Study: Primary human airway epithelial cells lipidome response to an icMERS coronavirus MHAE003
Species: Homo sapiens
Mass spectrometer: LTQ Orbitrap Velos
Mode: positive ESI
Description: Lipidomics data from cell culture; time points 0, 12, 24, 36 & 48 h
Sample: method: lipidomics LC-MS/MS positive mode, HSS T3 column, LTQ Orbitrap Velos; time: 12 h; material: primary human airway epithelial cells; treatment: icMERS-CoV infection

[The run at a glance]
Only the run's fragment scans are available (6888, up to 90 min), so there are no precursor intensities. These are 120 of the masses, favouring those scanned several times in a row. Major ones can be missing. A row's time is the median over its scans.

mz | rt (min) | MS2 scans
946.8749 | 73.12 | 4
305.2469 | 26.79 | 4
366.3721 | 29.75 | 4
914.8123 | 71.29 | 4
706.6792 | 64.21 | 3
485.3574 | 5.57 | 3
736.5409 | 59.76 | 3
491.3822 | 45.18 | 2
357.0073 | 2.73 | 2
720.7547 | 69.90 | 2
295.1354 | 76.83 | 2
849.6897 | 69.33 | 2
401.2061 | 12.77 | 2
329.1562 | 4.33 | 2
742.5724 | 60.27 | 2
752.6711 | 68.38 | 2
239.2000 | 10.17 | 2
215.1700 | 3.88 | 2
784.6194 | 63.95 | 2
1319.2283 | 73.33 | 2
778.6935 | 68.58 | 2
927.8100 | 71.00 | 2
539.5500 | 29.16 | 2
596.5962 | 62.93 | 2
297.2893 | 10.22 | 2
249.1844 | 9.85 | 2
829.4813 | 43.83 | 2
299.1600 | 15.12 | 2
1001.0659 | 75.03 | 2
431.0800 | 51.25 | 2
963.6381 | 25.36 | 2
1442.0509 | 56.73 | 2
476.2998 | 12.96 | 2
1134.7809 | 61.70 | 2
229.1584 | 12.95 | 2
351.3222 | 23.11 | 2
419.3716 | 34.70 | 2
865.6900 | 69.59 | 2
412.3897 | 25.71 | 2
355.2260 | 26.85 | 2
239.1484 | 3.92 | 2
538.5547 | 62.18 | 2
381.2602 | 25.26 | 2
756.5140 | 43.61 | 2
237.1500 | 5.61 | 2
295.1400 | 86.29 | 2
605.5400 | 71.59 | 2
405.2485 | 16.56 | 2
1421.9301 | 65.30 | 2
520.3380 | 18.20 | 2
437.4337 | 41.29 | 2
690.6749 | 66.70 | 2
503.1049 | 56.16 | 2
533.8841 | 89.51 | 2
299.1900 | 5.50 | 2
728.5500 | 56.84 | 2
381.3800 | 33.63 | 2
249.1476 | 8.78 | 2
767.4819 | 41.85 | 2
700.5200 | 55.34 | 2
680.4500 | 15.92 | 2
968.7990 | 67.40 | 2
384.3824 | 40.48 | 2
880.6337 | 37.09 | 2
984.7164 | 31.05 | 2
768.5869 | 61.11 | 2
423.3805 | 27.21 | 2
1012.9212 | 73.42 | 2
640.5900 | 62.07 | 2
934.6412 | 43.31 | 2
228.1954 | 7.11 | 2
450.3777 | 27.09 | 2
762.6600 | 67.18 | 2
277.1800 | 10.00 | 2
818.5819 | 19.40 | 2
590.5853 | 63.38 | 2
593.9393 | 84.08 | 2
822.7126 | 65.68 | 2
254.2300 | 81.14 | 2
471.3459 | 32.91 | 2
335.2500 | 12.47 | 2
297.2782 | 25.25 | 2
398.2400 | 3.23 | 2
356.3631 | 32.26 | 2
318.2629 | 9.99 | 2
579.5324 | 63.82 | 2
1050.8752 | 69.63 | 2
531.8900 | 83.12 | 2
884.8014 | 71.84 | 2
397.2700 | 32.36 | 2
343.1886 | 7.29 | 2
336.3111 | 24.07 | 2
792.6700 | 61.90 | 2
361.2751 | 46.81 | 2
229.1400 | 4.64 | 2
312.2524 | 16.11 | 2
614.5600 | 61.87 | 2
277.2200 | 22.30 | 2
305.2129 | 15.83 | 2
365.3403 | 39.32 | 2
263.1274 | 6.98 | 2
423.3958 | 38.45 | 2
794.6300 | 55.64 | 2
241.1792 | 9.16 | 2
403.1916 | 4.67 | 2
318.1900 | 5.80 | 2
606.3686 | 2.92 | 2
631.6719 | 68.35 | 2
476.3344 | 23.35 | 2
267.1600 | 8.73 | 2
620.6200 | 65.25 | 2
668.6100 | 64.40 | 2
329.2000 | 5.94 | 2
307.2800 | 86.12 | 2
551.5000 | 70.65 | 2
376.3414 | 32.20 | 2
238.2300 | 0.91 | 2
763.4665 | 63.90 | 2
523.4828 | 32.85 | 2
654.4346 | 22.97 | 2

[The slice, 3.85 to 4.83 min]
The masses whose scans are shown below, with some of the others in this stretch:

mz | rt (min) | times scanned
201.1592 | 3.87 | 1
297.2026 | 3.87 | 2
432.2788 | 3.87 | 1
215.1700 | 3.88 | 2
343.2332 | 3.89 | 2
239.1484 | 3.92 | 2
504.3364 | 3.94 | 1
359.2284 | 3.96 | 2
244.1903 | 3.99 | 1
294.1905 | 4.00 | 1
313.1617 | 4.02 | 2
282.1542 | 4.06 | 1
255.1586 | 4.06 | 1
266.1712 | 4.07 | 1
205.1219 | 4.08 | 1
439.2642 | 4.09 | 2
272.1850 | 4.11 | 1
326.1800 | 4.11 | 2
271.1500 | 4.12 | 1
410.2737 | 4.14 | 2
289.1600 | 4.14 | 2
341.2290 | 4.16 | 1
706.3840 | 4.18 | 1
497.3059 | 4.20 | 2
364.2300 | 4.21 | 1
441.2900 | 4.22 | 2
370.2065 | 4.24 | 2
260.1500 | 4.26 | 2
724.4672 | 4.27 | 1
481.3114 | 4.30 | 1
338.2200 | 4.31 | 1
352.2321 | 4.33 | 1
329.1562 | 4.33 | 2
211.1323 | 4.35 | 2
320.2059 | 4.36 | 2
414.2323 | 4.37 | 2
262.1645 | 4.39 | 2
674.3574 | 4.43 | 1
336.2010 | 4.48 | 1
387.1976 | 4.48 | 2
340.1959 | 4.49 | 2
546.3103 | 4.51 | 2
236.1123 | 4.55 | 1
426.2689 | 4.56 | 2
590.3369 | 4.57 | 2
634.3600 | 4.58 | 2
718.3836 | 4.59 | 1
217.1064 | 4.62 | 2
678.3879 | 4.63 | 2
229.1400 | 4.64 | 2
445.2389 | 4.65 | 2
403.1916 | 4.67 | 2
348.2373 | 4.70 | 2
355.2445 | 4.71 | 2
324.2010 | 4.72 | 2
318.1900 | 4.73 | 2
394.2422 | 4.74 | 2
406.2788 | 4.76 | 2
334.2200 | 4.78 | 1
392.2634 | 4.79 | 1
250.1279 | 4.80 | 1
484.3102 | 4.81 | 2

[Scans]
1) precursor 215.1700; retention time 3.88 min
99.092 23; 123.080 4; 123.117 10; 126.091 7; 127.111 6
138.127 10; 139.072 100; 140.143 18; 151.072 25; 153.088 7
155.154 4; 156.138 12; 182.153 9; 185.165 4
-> Low-mass fragments fit 140.143 C9H18N+.

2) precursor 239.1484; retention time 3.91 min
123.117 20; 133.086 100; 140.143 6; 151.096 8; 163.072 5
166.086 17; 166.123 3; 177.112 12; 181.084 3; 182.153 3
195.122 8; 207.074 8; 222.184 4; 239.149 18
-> [M+H]+ of C10H22O6, probably pentaethylene glycol, OCCOCCOCCOCCOCCO. (p = 0.71). Likely class: Organooxygen compounds. This scan alone may not settle the call.
Structure candidates for C10H22O6 [M+H]+, most likely first: pentaethylene glycol, OCCOCCOCCOCCOCCO 71%; other 29%
Peak formulas, by exact mass: 123.117: C9H15+; 133.086: C6H13O3+ (piece *CCOCCOCCO); 151.096: C6H15O4+ (piece *OCCOCCOCCO); 177.112: C8H17O4+ (piece *CCOCCOCCOCCO); 195.122: C8H19O5+ (C2H4O lost); 239.149: C10H23O6+ (precursor)

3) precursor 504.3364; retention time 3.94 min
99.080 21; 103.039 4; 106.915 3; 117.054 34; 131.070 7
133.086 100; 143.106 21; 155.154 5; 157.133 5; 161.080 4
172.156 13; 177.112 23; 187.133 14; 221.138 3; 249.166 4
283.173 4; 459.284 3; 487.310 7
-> Likely formula C22H46O11 ([M+NH4]+, ion C22H50NO11+). (p = 0.86). Likely class: Organooxygen compounds.
Structure candidates for C22H46O11 [M+NH4]+, most likely first: OCCOCCOCCOCCOCCCCOCCOCCOCCOCCOCCO 5%; CCOCCOCCOCCOCCOCCOCCOCCOCCOCCOCCO 5%; CCCCOC(O)COCCOCCOCCOCCOCCOCCOCCOCCO 4%; other 86%
Peak formulas, by exact mass: 99.080: C6H11O+; 103.039: C4H7O3+; 117.054: C5H9O3+; 131.070: C6H11O3+; 133.086: C6H13O3+; 143.106: C8H15O2+; 177.112: C8H17O4+; 187.133: C10H19O3+; 283.173: C12H27O7+; 487.310: C22H47O11+ (NH3 lost)

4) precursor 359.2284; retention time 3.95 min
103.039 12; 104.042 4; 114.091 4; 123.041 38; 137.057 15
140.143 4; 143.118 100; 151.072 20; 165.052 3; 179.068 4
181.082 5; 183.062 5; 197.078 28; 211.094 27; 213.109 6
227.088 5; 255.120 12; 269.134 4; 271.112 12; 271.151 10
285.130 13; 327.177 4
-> Ion formula probably C16H31N4O5+. The call may need more than this one scan. (p = 0.71).
Structure candidates for C16H30N4O5 [M+H]+, most likely first: NCCCC(=O)NCCCC(=O)NCCCC(=O)NCCCC(=O)O 30%; other 70%
Peak formulas, by exact mass: 103.039: C4H7O3+; 140.143: C9H18N+; 143.118: C7H15N2O+; 181.082: C5H13N2O5+; 211.094: C9H13N3O3+•; 255.120: C11H17N3O4+•; 285.130: C12H19N3O5+•

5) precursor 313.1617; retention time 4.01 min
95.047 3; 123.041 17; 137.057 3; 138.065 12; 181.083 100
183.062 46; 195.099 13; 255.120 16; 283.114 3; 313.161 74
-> Likely formula C14H26O6 ([M+Na]+, ion C14H26NaO6+). (p = 0.88).
Peak formulas, by exact mass: 123.041: C5H8NaO2+; 181.083: C8H14NaO3+; 183.062: C7H12NaO4+; 195.099: C9H16NaO3+; 255.120: C11H20NaO5+ (C3H6O lost); 313.161: C14H26NaO6+ (precursor)

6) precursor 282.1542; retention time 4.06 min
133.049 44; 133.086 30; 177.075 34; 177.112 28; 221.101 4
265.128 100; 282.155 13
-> [M+NH4]+ of C11H20O7; best candidate, uncertain: 1,3,6,9,12,15-hexaoxacycloheptadecan-2-one, O=C1OCCOCCOCCOCCOCCO1. (p = 0.69). Likely class: Organic carbonic acids and derivatives.
Structure candidates for C11H20O7 [M+NH4]+, most likely first: 1,3,6,9,12,15-hexaoxacycloheptadecan-2-one, O=C1OCCOCCOCCOCCOCCO1 69%; 1,3,6,9,12,15-hexaoxacycloheptadecan-4-one, O=C1COCCOCCOCCOCCOCO1 3%; other 28%
Peak formulas, by exact mass: 133.049: C5H9O4+; 133.086: C6H13O3+; 177.075: C7H13O5+; 177.112: C8H17O4+; 221.101: C9H17O6+ (C2H7NO lost); 265.128: C11H21O7+ (NH3 lost); 282.155: C11H24NO7+ (precursor)

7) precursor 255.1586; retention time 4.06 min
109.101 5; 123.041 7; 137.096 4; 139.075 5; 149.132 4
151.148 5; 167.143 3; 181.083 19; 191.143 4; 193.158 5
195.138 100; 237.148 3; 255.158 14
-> Likely formula C14H22O4 ([M+H]+, ion C14H23O4+). (p = 0.86).
Peak formulas, by exact mass: 109.101: C8H13+; 139.075: C8H11O2+; 149.132: C11H17+; 151.148: C11H19+; 191.143: C13H19O+ (CH2O2 + H2O lost); 193.158: C13H21O+ (CH2O3 lost); 195.138: C12H19O2+ (C2H4O2 lost); 255.158: C14H23O4+ (precursor)

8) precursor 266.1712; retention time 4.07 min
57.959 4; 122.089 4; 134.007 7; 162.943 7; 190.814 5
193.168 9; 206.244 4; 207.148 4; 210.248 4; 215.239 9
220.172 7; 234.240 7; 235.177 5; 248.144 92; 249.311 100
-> Ion formula C13H25NNaO3+; adduct and structure open. This ion alone may not settle the call. Some main peaks are unassigned, so the spectrum may be mixed.

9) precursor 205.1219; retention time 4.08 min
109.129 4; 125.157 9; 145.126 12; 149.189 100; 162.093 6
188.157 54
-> Ion formula probably C13H17O2+. This scan alone may not settle the call. Some main peaks are unassigned, so the spectrum may be mixed.

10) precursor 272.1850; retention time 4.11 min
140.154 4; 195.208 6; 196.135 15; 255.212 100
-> Ion formula C14H26NO4+; adduct and structure open. This scan alone may not settle the call. Some main peaks are unassigned, so the spectrum may be mixed.

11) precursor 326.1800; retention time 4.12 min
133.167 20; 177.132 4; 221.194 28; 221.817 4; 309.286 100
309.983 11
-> Ion formula C13H28NO8+; adduct and structure open. This scan alone may not settle the call. Some main peaks are unassigned, so the spectrum may be mixed.

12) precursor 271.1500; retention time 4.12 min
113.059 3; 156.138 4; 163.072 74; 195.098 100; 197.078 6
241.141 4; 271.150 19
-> Unassigned.

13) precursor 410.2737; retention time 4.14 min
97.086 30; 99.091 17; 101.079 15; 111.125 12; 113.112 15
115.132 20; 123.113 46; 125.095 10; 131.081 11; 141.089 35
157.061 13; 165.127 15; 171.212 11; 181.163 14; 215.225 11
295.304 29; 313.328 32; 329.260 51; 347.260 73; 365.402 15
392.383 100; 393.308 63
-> Ion formula probably C19H40NO8+. This scan alone may not settle the call. Some main peaks are unassigned, so the spectrum may be mixed.

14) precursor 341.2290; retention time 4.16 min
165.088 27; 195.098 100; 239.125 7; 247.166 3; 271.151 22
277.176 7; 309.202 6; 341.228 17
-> Formula candidates: C17H34NaO5+ 0.12.

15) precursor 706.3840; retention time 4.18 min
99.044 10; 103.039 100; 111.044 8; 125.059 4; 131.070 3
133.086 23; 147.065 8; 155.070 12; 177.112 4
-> Low-mass fragments fit 103.039 C4H7O3+. Formula candidates: C30H60NO17+ 0.37.

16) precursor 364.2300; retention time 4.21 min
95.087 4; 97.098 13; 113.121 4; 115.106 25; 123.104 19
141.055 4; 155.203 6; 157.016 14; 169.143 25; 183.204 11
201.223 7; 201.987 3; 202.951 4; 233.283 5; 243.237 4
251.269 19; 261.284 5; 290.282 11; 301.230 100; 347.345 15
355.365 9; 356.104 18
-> Ion formula probably C17H34NO7+. This scan alone may not settle the call. Some main peaks are unassigned, so the spectrum may be mixed.

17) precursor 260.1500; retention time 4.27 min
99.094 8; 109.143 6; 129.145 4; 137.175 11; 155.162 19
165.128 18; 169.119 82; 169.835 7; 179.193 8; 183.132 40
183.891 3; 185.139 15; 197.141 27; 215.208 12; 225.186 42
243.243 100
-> Ion formula C12H22NO5+; adduct and structure open. This scan alone may not settle the call. Some main peaks are unassigned, so the spectrum may be mixed.

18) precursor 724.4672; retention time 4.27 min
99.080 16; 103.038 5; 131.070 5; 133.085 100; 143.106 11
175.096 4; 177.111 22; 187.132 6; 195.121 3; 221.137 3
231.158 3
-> Ion formula probably C32H70NO16+. (p = 0.65).
Structure candidates for C32H66O16 [M+NH4]+, most likely first: OCCOCCOCCOCCOCCOCCOCCOCCCCOCCOCCOCCOCCOCCOCCOCCO (in silico) 16%; other 84%
Peak formulas, by exact mass: 99.080: C6H11O+; 103.038: C4H7O3+; 131.070: C6H11O3+; 133.085: C6H13O3+; 143.106: C8H15O2+; 177.111: C8H17O4+; 187.132: C10H19O3+

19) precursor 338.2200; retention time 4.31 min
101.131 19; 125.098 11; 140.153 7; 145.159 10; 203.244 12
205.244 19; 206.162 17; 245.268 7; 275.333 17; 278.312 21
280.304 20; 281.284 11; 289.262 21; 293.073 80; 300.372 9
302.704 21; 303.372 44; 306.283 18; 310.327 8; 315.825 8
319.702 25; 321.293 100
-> Low-mass fragments fit 145.159 C9H21O+, 101.131 C7H17+.

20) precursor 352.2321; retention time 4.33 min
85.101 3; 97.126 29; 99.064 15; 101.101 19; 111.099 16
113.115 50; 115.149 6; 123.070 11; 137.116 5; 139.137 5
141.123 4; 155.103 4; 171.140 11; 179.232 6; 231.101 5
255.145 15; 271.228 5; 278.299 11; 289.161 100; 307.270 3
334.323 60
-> Ion formula C16H34NO7+; adduct and structure open. This scan alone may not settle the call. Some main peaks are unassigned, so the spectrum may be mixed.

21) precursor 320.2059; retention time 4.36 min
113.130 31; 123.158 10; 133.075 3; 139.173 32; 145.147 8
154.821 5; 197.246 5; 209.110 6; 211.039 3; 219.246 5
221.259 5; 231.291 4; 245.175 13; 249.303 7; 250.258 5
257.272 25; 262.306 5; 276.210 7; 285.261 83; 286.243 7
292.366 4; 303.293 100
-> Ion formula C15H30NO6+; adduct and structure open. This scan alone may not settle the call. Some main peaks are unassigned, so the spectrum may be mixed.

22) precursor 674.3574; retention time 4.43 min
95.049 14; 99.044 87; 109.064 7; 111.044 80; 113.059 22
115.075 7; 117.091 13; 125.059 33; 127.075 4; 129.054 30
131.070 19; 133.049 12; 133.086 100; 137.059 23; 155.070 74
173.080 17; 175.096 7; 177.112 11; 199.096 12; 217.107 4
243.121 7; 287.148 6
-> Likely formula C29H52O16 ([M+NH4]+, ion C29H56NO16+). (p = 0.86).
Peak formulas, by exact mass: 95.049: C6H7O+; 99.044: C5H7O2+; 109.064: C7H9O+; 111.044: C6H7O2+; 113.059: C6H9O2+; 115.075: C6H11O2+; 117.091: C6H13O2+; 125.059: C7H9O2+; 127.075: C7H11O2+; 129.054: C6H9O3+; 131.070: C6H11O3+; 133.049: C5H9O4+; 133.086: C6H13O3+; 137.059: C8H9O2+; 155.070: C8H11O3+; 173.080: C8H13O4+; 175.096: C8H15O4+; 177.112: C8H17O4+; 199.096: C10H15O4+; 217.107: C10H17O5+; 243.121: C12H19O5+; 287.148: C14H23O6+

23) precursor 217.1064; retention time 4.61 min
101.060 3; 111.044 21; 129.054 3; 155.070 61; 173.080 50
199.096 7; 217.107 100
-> Ion formula probably C10H17O5+. The call may need more than this one scan. (p = 0.71).
Structure candidates, most likely first: Lactone G (AA-DEG), O=C1CCCCC(=O)OCCOCCO1 as [M+H]+ 27%; bis(2-hydroxyethyl) hexanedioate, O=C(CCCCC(=O)OCCO)OCCO as [M+H-H2O]+ 11%; other 62%
Peak formulas, by exact mass: 101.060: C5H9O2+; 111.044: C6H7O2+; 129.054: C6H9O3+ (C4H8O2 lost); 155.070: C8H11O3+ (C2H6O2 lost); 173.080: C8H13O4+ (C2H4O lost); 199.096: C10H15O4+ (H2O lost); 217.107: C10H17O5+ (precursor)

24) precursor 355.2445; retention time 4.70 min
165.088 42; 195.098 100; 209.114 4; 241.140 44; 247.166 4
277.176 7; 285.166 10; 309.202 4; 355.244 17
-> Not annotated.

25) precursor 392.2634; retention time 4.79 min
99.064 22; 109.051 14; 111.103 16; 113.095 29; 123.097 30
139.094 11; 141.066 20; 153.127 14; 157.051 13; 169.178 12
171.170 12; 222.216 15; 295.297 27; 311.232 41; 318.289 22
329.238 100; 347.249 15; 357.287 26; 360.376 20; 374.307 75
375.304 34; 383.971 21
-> Ion formula probably C19H38NO7+. This scan alone may not settle the call. Some main peaks are unassigned, so the spectrum may be mixed.

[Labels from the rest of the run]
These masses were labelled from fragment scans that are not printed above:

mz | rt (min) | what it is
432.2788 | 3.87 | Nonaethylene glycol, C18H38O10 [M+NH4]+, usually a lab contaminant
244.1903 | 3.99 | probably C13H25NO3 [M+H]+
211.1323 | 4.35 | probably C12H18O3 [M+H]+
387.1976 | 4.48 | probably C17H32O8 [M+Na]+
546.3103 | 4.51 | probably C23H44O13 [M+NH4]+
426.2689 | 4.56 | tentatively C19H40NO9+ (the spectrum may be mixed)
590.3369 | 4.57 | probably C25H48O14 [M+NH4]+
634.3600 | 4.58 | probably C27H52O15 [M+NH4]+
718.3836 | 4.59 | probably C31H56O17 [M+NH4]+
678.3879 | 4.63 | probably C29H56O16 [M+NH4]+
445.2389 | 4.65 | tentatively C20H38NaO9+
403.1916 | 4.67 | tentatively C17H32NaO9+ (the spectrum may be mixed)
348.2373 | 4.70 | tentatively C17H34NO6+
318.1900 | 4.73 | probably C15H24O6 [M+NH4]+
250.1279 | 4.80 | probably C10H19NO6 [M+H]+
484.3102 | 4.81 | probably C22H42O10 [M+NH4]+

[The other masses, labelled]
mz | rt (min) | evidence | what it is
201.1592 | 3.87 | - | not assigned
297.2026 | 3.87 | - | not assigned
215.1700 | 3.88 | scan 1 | not assigned
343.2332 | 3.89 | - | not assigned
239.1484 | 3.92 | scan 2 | likely pentaethylene glycol, C10H22O6 [M+H]+, usually a lab contaminant
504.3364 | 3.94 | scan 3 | probably C22H46O11 [M+NH4]+
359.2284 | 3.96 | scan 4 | tentatively C16H31N4O5+
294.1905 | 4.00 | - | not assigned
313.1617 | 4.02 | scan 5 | probably C14H26O6 [M+Na]+
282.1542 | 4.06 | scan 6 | tentatively 1,3,6,9,12,15-hexaoxacycloheptadecan-2-one, C11H20O7 [M+NH4]+, usually a lab contaminant
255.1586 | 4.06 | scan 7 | probably C14H22O4 [M+H]+
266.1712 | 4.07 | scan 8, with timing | probably [M+Na]+ of the molecule that gives 244.1903 (C13H25NO3)
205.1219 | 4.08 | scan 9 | tentatively C13H17O2+ (the spectrum may be mixed)
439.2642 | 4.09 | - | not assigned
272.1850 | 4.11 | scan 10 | probably C14H26NO4+ (the spectrum may be mixed)
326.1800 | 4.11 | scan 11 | probably C13H28NO8+ (the spectrum may be mixed)
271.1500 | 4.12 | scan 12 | not assigned
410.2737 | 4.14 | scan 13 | tentatively C19H40NO8+ (the spectrum may be mixed)
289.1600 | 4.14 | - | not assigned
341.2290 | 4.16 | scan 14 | not assigned
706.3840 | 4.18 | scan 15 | not assigned
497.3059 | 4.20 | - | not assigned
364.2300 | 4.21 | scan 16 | tentatively C17H34NO7+ (the spectrum may be mixed)
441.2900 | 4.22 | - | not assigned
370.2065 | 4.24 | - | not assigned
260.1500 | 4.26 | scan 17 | probably C12H22NO5+ (the spectrum may be mixed)
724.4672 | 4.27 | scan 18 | tentatively C32H70NO16+
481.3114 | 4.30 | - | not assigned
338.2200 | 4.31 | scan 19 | not assigned
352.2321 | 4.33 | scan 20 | probably C16H34NO7+ (the spectrum may be mixed)
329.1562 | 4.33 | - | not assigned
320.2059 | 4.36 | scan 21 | probably C15H30NO6+ (the spectrum may be mixed)
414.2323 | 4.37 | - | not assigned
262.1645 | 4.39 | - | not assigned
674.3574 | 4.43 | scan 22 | probably C29H52O16 [M+NH4]+
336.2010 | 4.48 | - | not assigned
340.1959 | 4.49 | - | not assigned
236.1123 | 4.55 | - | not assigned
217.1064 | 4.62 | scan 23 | tentatively C10H17O5+
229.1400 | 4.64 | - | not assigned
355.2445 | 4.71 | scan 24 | not assigned
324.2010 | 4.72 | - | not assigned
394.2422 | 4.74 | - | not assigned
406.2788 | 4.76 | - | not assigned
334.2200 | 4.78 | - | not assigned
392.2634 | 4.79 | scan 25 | tentatively C19H38NO7+ (the spectrum may be mixed)

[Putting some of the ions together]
- At 3.99 min, 2 masses probably come from one molecule, C13H25NO3: 244.1903 [M+H]+ and 266.1712 [M+Na]+.